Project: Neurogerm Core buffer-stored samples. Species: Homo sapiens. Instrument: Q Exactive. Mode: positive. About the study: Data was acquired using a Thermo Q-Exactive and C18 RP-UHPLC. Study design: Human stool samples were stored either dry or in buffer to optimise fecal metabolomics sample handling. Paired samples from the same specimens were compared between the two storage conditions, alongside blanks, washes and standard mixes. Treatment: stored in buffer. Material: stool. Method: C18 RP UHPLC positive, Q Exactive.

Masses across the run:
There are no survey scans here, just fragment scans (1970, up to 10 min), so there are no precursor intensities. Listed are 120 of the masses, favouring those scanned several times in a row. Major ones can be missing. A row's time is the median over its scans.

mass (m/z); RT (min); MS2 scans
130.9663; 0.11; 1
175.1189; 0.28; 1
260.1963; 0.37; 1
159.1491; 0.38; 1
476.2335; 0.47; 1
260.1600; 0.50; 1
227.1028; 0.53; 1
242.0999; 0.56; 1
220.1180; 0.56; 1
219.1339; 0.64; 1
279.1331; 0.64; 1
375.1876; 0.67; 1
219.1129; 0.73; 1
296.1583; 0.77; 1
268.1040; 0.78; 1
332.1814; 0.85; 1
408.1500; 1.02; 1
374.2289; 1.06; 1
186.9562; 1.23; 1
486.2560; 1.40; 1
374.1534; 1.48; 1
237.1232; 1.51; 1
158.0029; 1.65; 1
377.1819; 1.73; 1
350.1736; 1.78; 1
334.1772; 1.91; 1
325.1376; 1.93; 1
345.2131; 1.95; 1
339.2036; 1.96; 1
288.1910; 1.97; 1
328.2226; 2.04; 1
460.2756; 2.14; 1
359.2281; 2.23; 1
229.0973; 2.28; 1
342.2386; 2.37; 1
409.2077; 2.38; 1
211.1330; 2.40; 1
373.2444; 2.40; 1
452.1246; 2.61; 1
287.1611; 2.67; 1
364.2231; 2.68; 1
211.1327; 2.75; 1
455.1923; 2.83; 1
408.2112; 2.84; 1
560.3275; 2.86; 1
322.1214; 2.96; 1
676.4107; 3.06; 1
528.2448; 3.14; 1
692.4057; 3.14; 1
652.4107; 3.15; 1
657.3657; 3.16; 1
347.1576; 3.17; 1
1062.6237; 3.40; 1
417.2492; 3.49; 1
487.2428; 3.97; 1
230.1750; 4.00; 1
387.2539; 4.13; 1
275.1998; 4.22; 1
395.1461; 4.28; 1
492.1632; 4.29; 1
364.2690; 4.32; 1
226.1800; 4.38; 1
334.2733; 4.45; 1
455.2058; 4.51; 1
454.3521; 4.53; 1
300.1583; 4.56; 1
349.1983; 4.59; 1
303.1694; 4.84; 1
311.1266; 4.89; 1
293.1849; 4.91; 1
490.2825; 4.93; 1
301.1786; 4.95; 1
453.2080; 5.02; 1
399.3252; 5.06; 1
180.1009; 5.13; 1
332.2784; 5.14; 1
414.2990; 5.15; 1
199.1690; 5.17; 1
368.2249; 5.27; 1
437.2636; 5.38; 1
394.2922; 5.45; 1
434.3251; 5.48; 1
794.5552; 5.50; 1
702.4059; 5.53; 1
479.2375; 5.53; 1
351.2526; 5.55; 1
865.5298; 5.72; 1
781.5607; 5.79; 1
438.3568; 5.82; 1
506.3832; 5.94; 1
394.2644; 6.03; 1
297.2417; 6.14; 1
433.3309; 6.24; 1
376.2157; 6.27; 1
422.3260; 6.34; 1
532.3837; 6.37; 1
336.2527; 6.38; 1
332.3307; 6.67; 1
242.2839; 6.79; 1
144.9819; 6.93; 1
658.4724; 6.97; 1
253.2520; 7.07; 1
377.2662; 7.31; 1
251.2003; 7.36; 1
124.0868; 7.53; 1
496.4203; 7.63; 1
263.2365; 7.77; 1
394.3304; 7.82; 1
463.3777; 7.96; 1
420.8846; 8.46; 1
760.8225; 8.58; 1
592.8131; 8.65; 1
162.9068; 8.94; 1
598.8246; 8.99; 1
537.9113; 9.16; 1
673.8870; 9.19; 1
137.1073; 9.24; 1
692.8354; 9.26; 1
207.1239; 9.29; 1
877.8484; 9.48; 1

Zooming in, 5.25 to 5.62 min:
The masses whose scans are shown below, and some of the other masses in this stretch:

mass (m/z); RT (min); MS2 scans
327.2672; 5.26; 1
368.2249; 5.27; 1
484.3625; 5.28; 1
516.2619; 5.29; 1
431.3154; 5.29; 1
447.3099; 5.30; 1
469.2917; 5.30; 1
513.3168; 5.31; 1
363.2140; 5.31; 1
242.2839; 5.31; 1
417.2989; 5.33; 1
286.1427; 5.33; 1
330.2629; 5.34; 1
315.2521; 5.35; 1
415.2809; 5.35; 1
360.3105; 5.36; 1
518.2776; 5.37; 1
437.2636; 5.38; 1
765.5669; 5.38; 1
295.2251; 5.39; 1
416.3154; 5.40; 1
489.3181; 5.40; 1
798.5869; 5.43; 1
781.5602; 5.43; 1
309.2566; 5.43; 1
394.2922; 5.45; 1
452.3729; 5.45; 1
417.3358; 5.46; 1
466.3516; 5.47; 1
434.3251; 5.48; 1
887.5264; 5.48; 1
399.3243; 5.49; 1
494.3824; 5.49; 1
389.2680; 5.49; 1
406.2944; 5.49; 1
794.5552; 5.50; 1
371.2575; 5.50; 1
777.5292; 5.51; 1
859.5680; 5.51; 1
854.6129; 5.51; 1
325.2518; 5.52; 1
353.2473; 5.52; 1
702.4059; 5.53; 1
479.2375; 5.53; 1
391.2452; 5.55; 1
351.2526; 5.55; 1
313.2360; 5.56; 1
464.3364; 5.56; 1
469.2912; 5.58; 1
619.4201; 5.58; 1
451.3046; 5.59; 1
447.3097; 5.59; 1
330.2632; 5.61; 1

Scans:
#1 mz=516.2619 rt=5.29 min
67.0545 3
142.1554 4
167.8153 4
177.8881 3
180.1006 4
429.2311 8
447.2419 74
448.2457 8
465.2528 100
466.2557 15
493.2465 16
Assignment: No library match. Tentative formulas, best first: C25H42NO8S+ 0.25.

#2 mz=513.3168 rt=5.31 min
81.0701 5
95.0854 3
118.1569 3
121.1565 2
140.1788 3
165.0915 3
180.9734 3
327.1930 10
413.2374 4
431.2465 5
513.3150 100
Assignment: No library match. Formula: undetermined. Fragments with one fitting formula: 165.0915 C10H13O2+, 95.0854 C7H11+, 81.0701 C6H9+.

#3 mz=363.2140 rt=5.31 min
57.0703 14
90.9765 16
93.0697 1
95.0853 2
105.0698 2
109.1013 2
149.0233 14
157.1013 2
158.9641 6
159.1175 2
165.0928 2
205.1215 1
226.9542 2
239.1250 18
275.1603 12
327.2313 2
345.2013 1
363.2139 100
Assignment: Best ion formula, uncertain: C19H32NaO5+.
Peak formulas, by exact mass:
- 57.0703 C4H9+
- 93.0697 C7H9+
- 95.0853 C7H11+
- 105.0698 C8H9+
- 109.1013 C8H13+
- 149.0233 C8H5O3+
- 157.1013 C12H13+
- 159.1175 C12H15+
- 205.1215 C13H17O2+
- 239.1250 C11H20NaO4+
- 275.1603 C15H24NaO3+ loss of C4H8O2
- 363.2139 C19H32NaO5+ (precursor)
Possible structures for C19H32O5 [M+Na]+ (probability):
- 0.29 CCCC(=O)OCC1(CO)CC(=CCC(C(C)C)C(C)C)C(=O)O1
- 0.71 none of these

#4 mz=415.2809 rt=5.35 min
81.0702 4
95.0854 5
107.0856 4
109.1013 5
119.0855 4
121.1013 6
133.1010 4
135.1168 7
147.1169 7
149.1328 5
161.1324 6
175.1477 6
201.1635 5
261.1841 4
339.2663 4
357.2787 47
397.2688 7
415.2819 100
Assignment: C24H40O4, [M+Na]+: ChenoDeoxyCholic acid or an isomer (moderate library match). CC(CCC(=O)O)C1CCC2C3C(O)CC4CC(O)CCC4(C)C3CCC12C The spectrum does not separate it from CC(CCC(=O)O)C1CCC2C3CCC4C(O)C(O)CCC4(C)C3CCC12C.
Peak formulas, by exact mass:
- 95.0854 C7H11+
- 107.0856 C8H11+
- 109.1013 C8H13+
- 119.0855 C9H11+
- 121.1013 C9H13+
- 133.1010 C10H13+
- 135.1168 C10H15+
- 147.1169 C11H15+
- 149.1328 C11H17+
- 161.1324 C12H17+
- 175.1477 C13H19+
- 201.1635 C15H21+
- 261.1841 C17H25O2+
- 357.2787 C24H37O2+
- 415.2819 C24H40NaO4+ (precursor)

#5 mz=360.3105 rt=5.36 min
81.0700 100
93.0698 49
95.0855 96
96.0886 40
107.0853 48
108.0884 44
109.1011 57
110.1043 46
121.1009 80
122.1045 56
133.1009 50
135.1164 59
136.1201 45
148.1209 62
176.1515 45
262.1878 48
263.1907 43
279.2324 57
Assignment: Best ion formula, uncertain: C20H42NO4+. The call may need more than this one scan.
Peak formulas, by exact mass:
- 81.0700 C6H9+
- 93.0698 C7H9+
- 95.0855 C7H11+
- 107.0853 C8H11+
- 109.1011 C8H13+
- 121.1009 C9H13+
- 133.1009 C10H13+
- 135.1164 C10H15+
- 279.2324 C18H31O2+

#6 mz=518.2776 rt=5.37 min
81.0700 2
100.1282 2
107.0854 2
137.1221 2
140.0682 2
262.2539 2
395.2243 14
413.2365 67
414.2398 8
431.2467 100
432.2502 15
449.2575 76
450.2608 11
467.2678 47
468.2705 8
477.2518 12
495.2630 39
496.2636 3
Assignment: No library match. Tentative formulas, best first: C25H44NO8S+ 0.29.

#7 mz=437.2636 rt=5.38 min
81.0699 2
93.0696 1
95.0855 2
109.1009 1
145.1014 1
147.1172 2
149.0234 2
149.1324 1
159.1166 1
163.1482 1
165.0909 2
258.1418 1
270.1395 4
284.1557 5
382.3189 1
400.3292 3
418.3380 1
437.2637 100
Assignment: Comes out with scan 4, and the two masses fit one molecule, C24H40O4, as [M+Na]+ there and [M+2Na-H]+ here. Going by this scan only: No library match. Formula: undetermined. Fragments with one fitting formula: 163.1482 C12H19+, 159.1166 C12H15+, 149.1324 C11H17+, 147.1172 C11H15+, 145.1014 C11H13+, 109.1009 C8H13+, 95.0855 C7H11+, 93.0696 C7H9+, 81.0699 C6H9+.

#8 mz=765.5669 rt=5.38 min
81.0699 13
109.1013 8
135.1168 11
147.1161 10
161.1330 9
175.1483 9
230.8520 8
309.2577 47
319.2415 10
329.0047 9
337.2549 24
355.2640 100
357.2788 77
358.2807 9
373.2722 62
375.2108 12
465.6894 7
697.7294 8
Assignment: Best ion formula, uncertain: C48H77O7+.
Peak formulas, by exact mass:
- 81.0699 C6H9+
- 109.1013 C8H13+
- 135.1168 C10H15+
- 147.1161 C11H15+
- 161.1330 C12H17+
- 175.1483 C13H19+
- 309.2577 C23H33+
- 319.2415 C24H31+
- 355.2640 C24H35O2+
- 357.2788 C24H37O2+
- 373.2722 C24H37O3+
- 375.2108 C29H27+

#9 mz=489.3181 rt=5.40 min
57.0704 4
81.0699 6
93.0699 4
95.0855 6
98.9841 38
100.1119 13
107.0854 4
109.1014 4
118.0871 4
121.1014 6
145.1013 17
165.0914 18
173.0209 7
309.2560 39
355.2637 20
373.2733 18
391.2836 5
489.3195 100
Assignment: Likely formula C27H46O6 ([M+Na]+, ion C27H46NaO6+). A better scan would help confirm this.
Peak formulas, by exact mass:
- 57.0704 C4H9+
- 81.0699 C6H9+
- 93.0699 C7H9+
- 95.0855 C7H11+
- 107.0854 C8H11+
- 109.1014 C8H13+
- 121.1014 C9H13+
- 145.1013 C11H13+
- 165.0914 C10H13O2+
- 173.0209 C8H6NaO3+
- 355.2637 C24H35O2+
- 373.2733 C24H37O3+
- 489.3195 C27H46NaO6+ (precursor)

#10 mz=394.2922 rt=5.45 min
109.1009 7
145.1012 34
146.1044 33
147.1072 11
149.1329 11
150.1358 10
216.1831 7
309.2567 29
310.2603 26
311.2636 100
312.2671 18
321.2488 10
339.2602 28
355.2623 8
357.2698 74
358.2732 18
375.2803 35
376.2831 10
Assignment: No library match. Formula: undetermined. Fragments with one fitting formula: 149.1329 C11H17+, 145.1012 C11H13+, 109.1009 C8H13+.

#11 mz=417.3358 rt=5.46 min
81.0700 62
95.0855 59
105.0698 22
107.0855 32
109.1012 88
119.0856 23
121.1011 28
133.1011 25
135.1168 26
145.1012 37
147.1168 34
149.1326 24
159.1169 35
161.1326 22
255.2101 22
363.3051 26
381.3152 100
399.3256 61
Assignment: The ion is C27H45O3+. Likely class: Steroids and steroid derivatives.
Peak formulas, by exact mass:
- 81.0700 C6H9+
- 95.0855 C7H11+
- 105.0698 C8H9+
- 107.0855 C8H11+
- 109.1012 C8H13+
- 119.0856 C9H11+
- 121.1011 C9H13+
- 133.1011 C10H13+
- 135.1168 C10H15+
- 145.1012 C11H13+
- 147.1168 C11H15+
- 149.1326 C11H17+
- 159.1169 C12H15+
- 161.1326 C12H17+
- 255.2101 C19H27+
- 363.3051 C27H39+ loss of 3 H2O
- 381.3152 C27H41O+ loss of 2 H2O
- 399.3256 C27H43O2+ loss of H2O

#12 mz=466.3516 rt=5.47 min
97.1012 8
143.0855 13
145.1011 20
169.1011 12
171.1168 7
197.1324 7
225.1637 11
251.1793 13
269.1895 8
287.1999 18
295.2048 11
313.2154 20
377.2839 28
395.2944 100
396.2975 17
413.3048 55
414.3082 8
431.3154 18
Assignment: Likely formula C27H44O5 ([M+NH4]+, ion C27H48NO5+).
Peak formulas, by exact mass:
- 97.1012 C7H13+
- 143.0855 C11H11+
- 145.1011 C11H13+
- 169.1011 C13H13+
- 171.1168 C13H15+
- 197.1324 C15H17+
- 225.1637 C17H21+
- 251.1793 C19H23+
- 377.2839 C27H37O+
- 395.2944 C27H39O2+
- 413.3048 C27H41O3+ loss of 2 H2O + NH3
- 431.3154 C27H43O4+ loss of H2O + NH3
Possible structures for C27H44O5 [M+NH4]+ (probability):
- 0.15 3alpha,12alpha-Dihydroxy-7-oxo-5beta-cholestan-26-oic acid, CC(CCCC(C)C1CCC2C3C(=O)CC4CC(O)CCC4(C)C3CC(O)C12C)C(=O)O
- 0.04 CC1(C)CCC(C(C)(O)C2CCC3(O)C4=CCC5CC(O)C(O)CC5(C)C4CCC23C)O1
- 0.81 none of these

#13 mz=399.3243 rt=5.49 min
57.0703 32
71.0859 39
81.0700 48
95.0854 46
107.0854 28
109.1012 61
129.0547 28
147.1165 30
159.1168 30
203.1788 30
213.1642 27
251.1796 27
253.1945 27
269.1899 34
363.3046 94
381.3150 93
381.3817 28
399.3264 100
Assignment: The ion is C27H43O2+.
Peak formulas, by exact mass:
- 57.0703 C4H9+
- 71.0859 C5H11+
- 81.0700 C6H9+
- 95.0854 C7H11+
- 107.0854 C8H11+
- 109.1012 C8H13+
- 147.1165 C11H15+
- 159.1168 C12H15+
- 203.1788 C15H23+
- 213.1642 C16H21+
- 253.1945 C19H25+
- 269.1899 C19H25O+
- 363.3046 C27H39+ loss of 2 H2O
- 381.3150 C27H41O+ loss of H2O
- 399.3264 C27H43O2+ (precursor)

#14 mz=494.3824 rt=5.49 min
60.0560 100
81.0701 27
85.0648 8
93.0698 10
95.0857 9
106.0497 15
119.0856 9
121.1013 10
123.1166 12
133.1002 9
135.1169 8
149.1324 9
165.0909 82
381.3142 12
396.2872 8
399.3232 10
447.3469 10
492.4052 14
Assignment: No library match. Formula: undetermined. Fragments with one fitting formula: 149.1324 C11H17+, 135.1169 C10H15+, 123.1166 C9H15+, 121.1013 C9H13+, 119.0856 C9H11+, 106.0497 C3H8NO3+, 95.0857 C7H11+, 93.0698 C7H9+, 85.0648 C5H9O+, 81.0701 C6H9+.

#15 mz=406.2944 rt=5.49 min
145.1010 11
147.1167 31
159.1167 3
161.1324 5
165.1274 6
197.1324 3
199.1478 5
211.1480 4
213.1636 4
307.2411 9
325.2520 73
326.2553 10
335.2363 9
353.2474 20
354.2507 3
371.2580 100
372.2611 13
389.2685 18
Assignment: The ion is C24H40NO4+.
Peak formulas, by exact mass:
- 145.1010 C11H13+
- 147.1167 C11H15+
- 161.1324 C12H17+
- 165.1274 C11H17O+
- 199.1478 C15H19+
- 213.1636 C16H21+
- 307.2411 C23H31+
- 325.2520 C23H33O+
- 335.2363 C24H31O+
- 353.2474 C24H33O2+ loss of 2 H2O + NH3
- 371.2580 C24H35O3+ loss of H2O + NH3
- 389.2685 C24H37O4+ loss of NH3

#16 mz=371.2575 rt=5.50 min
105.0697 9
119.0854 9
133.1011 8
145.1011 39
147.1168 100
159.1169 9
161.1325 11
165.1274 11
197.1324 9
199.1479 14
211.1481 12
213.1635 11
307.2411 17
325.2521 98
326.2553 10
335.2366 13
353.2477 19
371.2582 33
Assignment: The ion is C24H35O3+.
Peak formulas, by exact mass:
- 105.0697 C8H9+
- 119.0854 C9H11+
- 133.1011 C10H13+
- 145.1011 C11H13+
- 147.1168 C11H15+
- 159.1169 C12H15+
- 161.1325 C12H17+
- 165.1274 C11H17O+
- 197.1324 C15H17+
- 199.1479 C15H19+
- 211.1481 C16H19+
- 213.1635 C16H21+
- 307.2411 C23H31+ loss of CH2O2 + H2O
- 325.2521 C23H33O+ loss of CH2O2
- 335.2366 C24H31O+ loss of 2 H2O
- 353.2477 C24H33O2+ loss of H2O
- 371.2582 C24H35O3+ (precursor)

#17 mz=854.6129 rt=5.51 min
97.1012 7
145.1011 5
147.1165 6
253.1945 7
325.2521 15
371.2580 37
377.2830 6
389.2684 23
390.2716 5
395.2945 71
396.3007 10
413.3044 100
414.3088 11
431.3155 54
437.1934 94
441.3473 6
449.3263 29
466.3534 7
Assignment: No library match. Formula: undetermined. Fragments with one fitting formula: 147.1165 C11H15+, 145.1011 C11H13+, 97.1012 C7H13+.

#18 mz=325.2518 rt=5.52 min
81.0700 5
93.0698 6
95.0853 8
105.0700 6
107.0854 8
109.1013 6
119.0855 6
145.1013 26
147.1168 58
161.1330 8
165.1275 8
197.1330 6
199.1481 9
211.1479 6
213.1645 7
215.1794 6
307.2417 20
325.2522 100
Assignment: The ion is C23H33O+.
Peak formulas, by exact mass:
- 81.0700 C6H9+
- 93.0698 C7H9+
- 95.0853 C7H11+
- 105.0700 C8H9+
- 107.0854 C8H11+
- 109.1013 C8H13+
- 119.0855 C9H11+
- 145.1013 C11H13+
- 147.1168 C11H15+
- 161.1330 C12H17+
- 165.1275 C11H17O+
- 197.1330 C15H17+
- 199.1481 C15H19+
- 211.1479 C16H19+
- 213.1645 C16H21+
- 215.1794 C16H23+
- 307.2417 C23H31+ loss of H2O
- 325.2522 C23H33O+ (precursor)

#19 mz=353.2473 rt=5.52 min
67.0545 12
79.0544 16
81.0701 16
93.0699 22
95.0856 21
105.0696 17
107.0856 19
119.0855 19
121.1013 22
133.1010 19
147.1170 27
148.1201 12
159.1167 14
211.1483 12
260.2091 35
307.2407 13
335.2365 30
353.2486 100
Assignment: Best ion formula, uncertain: C24H33O2+. May be an in-source fragment.
Peak formulas, by exact mass:
- 67.0545 C5H7+
- 79.0544 C6H7+
- 81.0701 C6H9+
- 93.0699 C7H9+
- 95.0856 C7H11+
- 105.0696 C8H9+
- 107.0856 C8H11+
- 119.0855 C9H11+
- 121.1013 C9H13+
- 133.1010 C10H13+
- 147.1170 C11H15+
- 159.1167 C12H15+
- 211.1483 C16H19+
- 307.2407 C23H31+ loss of CH2O2
- 335.2365 C24H31O+ loss of H2O
- 353.2486 C24H33O2+ (precursor)

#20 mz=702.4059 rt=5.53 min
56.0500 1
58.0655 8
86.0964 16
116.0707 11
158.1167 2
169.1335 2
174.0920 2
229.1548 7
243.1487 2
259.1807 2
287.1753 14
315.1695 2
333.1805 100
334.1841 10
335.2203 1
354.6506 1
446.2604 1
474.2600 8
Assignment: Likely formula C36H55N5O9 ([M+H]+, ion C36H56N5O9+).
Peak formulas, by exact mass:
- 58.0655 C3H8N+
- 86.0964 C5H12N+
- 116.0707 C5H10NO2+
- 229.1548 C11H21N2O3+
- 287.1753 C17H23N2O2+
- 333.1805 C18H25N2O4+
- 474.2600 C25H36N3O6+

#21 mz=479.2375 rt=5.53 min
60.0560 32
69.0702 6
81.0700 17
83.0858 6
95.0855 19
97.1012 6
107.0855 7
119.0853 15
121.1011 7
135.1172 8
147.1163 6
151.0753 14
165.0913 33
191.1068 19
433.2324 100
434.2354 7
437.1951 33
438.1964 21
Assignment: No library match. Formula: undetermined. Mass differences fit CH2O2 to 433.2324. Fragments with one fitting formula: 147.1163 C11H15+, 135.1172 C10H15+, 121.1011 C9H13+, 119.0853 C9H11+, 107.0855 C8H11+, 97.1012 C7H13+, 95.0855 C7H11+, 83.0858 C6H11+, 81.0700 C6H9+, 69.0702 C5H9+.

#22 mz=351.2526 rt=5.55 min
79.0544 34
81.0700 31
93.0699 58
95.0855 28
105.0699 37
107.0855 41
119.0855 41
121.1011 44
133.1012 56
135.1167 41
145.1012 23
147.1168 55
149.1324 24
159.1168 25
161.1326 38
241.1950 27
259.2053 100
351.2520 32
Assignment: Likely formula C21H34O4 ([M+H]+, ion C21H35O4+).
Peak formulas, by exact mass:
- 79.0544 C6H7+
- 81.0700 C6H9+
- 93.0699 C7H9+
- 95.0855 C7H11+
- 105.0699 C8H9+
- 107.0855 C8H11+
- 119.0855 C9H11+
- 121.1011 C9H13+
- 133.1012 C10H13+
- 135.1167 C10H15+
- 145.1012 C11H13+
- 147.1168 C11H15+
- 149.1324 C11H17+
- 159.1168 C12H15+
- 161.1326 C12H17+
- 241.1950 C18H25+
- 259.2053 C18H27O+ loss of C3H8O3
- 351.2520 C21H35O4+ (precursor)

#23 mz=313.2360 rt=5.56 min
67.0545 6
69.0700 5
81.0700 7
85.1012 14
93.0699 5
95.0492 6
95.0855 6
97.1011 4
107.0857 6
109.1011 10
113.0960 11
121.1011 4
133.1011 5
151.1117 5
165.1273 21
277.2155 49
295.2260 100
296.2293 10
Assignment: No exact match. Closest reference: FA 18:2;O3 ([M+H-H2O]+ 311.2217), shifted by +2.0157 (+H2). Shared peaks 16, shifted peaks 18. Ion formula C18H33O4+. The link is tentative.
Peak formulas, by exact mass:
- 67.0545 C5H7+
- 69.0700 C5H9+
- 81.0700 C6H9+
- 85.1012 C6H13+
- 93.0699 C7H9+
- 95.0492 C6H7O+
- 95.0855 C7H11+
- 97.1011 C7H13+
- 107.0857 C8H11+
- 109.1011 C8H13+
- 113.0960 C7H13O+
- 121.1011 C9H13+
- 133.1011 C10H13+
- 151.1117 C10H15O+
- 165.1273 C11H17O+
- 277.2155 C18H29O2+ loss of 2 H2O
- 295.2260 C18H31O3+ loss of H2O

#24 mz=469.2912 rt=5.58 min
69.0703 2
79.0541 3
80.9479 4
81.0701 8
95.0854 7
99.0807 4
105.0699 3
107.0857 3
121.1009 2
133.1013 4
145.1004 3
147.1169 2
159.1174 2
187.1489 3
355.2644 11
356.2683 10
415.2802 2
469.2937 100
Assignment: The ion is C27H42NaO5+. Another ion of the same compound would help confirm this.
Peak formulas, by exact mass:
- 69.0703 C5H9+
- 79.0541 C6H7+
- 81.0701 C6H9+
- 95.0854 C7H11+
- 99.0807 C6H11O+
- 105.0699 C8H9+
- 107.0857 C8H11+
- 121.1009 C9H13+
- 133.1013 C10H13+
- 145.1004 C11H13+
- 147.1169 C11H15+
- 159.1174 C12H15+
- 187.1489 C14H19+
- 355.2644 C24H35O2+
- 356.2683 C22H37NaO2+•
- 415.2802 C24H40NaO4+ loss of C3H2O
- 469.2937 C27H42NaO5+ (precursor)

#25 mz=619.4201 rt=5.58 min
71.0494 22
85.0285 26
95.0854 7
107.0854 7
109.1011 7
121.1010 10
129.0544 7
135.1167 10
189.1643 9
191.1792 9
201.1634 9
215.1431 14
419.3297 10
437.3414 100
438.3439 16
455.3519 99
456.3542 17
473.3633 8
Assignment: Likely formula C36H58O8 ([M+H]+, ion C36H59O8+).
Peak formulas, by exact mass:
- 71.0494 C4H7O+
- 85.0285 C4H5O2+
- 95.0854 C7H11+
- 107.0854 C8H11+
- 109.1011 C8H13+
- 121.1010 C9H13+
- 129.0544 C6H9O3+
- 135.1167 C10H15+
- 189.1643 C14H21+
- 191.1792 C14H23+
- 201.1634 C15H21+
- 215.1431 C15H19O+
- 437.3414 C30H45O2+
- 455.3519 C30H47O3+
- 473.3633 C30H49O4+

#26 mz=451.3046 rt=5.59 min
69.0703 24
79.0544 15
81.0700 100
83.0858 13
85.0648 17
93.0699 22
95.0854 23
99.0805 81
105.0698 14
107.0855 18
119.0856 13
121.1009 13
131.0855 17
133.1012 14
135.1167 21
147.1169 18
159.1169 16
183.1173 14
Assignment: The ion is C26H43O6+.
Peak formulas, by exact mass:
- 69.0703 C5H9+
- 79.0544 C6H7+
- 81.0700 C6H9+
- 83.0858 C6H11+
- 85.0648 C5H9O+
- 93.0699 C7H9+
- 95.0854 C7H11+
- 99.0805 C6H11O+
- 105.0698 C8H9+
- 107.0855 C8H11+
- 119.0856 C9H11+
- 121.1009 C9H13+
- 131.0855 C10H11+
- 133.1012 C10H13+
- 135.1167 C10H15+
- 147.1169 C11H15+
- 159.1169 C12H15+
- 183.1173 C14H15+

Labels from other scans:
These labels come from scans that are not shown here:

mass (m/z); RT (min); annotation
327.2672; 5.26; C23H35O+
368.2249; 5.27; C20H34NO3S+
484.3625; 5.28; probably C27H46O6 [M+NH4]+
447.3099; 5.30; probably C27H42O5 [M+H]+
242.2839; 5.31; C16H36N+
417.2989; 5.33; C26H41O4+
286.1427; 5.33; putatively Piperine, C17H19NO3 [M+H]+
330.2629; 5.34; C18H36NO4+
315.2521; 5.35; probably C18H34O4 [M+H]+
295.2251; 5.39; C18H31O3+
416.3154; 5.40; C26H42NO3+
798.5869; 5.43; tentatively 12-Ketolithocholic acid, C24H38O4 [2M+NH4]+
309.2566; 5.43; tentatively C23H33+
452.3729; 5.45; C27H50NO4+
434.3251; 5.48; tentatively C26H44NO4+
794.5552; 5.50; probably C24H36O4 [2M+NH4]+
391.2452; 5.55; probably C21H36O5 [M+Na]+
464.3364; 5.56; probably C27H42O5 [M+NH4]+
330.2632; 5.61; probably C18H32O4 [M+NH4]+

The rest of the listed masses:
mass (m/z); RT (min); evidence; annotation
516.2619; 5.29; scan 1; no label
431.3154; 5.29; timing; probably [M+H-2H2O]+ of the molecule that gives 484.3625 (C27H46O6)
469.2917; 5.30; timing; probably [M+Na]+ of the molecule that gives 447.3099 (C27H42O5)
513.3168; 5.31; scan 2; no label
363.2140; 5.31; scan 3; tentatively C19H32NaO5+
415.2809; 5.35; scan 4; tentatively ChenoDeoxyCholic acid or an isomer, C24H40O4 [M+Na]+
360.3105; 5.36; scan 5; tentatively C20H42NO4+
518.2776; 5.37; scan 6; no label
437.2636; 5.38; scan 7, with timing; probably [M+2Na-H]+ of the molecule that gives 415.2809 (tentatively ChenoDeoxyCholic acid or an isomer)
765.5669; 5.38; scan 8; tentatively C48H77O7+
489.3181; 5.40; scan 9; probably C27H46O6 [M+Na]+
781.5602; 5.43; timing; probably [2M+H]+ of the molecule that gives 798.5869 (tentatively 12-Ketolithocholic acid)
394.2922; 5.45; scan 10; no label
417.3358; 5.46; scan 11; C27H45O3+
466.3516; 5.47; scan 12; probably C27H44O5 [M+NH4]+
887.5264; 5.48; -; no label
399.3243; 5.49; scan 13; C27H43O2+
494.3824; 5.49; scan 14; no label
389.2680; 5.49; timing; probably [M+H]+ of the molecule that gives 794.5552 (C24H36O4)
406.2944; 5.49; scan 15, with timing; probably [M+NH4]+ of the molecule that gives 794.5552 (C24H36O4)
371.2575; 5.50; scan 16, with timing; probably [M+H-H2O]+ of the molecule that gives 794.5552 (C24H36O4)
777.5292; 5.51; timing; probably [2M+H]+ of the molecule that gives 794.5552 (C24H36O4)
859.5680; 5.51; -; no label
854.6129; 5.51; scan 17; no label
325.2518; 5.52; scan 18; C23H33O+
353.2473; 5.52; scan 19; tentatively C24H33O2+
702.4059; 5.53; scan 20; probably C36H55N5O9 [M+H]+
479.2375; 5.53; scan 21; no label
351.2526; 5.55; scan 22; probably C21H34O4 [M+H]+
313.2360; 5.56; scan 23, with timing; probably [M+H]+ of the molecule that gives 330.2632 (C18H32O4)
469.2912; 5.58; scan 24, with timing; probably [M+Na]+ of the molecule that gives 464.3364 (C27H42O5)
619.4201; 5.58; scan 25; probably C36H58O8 [M+H]+
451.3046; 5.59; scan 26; C26H43O6+
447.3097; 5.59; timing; probably [M+H]+ of the molecule that gives 464.3364 (C27H42O5)

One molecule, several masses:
- At 5.28 min, 2 masses probably come from one molecule, C27H46O6: 484.3625 [M+NH4]+ and 431.3154 [M+H-2H2O]+.
- At 5.30 min, 2 masses probably come from one molecule, C27H42O5: 447.3099 [M+H]+ and 469.2917 [M+Na]+.
- At 5.35 min, 2 masses probably come from one molecule, tentatively ChenoDeoxyCholic acid or an isomer (C24H40O4): 415.2809 [M+Na]+ and 437.2636 [M+2Na-H]+.
- At 5.43 min, 2 masses probably come from one molecule, tentatively 12-Ketolithocholic acid (C24H38O4): 798.5869 [2M+NH4]+ and 781.5602 [2M+H]+.
- At 5.50 min, 5 masses probably come from one molecule, C24H36O4: 794.5552 [2M+NH4]+, 389.2680 [M+H]+, 406.2944 [M+NH4]+, 371.2575 [M+H-H2O]+ and 777.5292 [2M+H]+.
- At 5.56 min, 3 masses probably come from one molecule, C27H42O5: 464.3364 [M+NH4]+, 447.3097 [M+H]+ and 469.2912 [M+Na]+.
- At 5.61 min, 2 masses probably come from one molecule, C18H32O4: 330.2632 [M+NH4]+ and 313.2360 [M+H]+.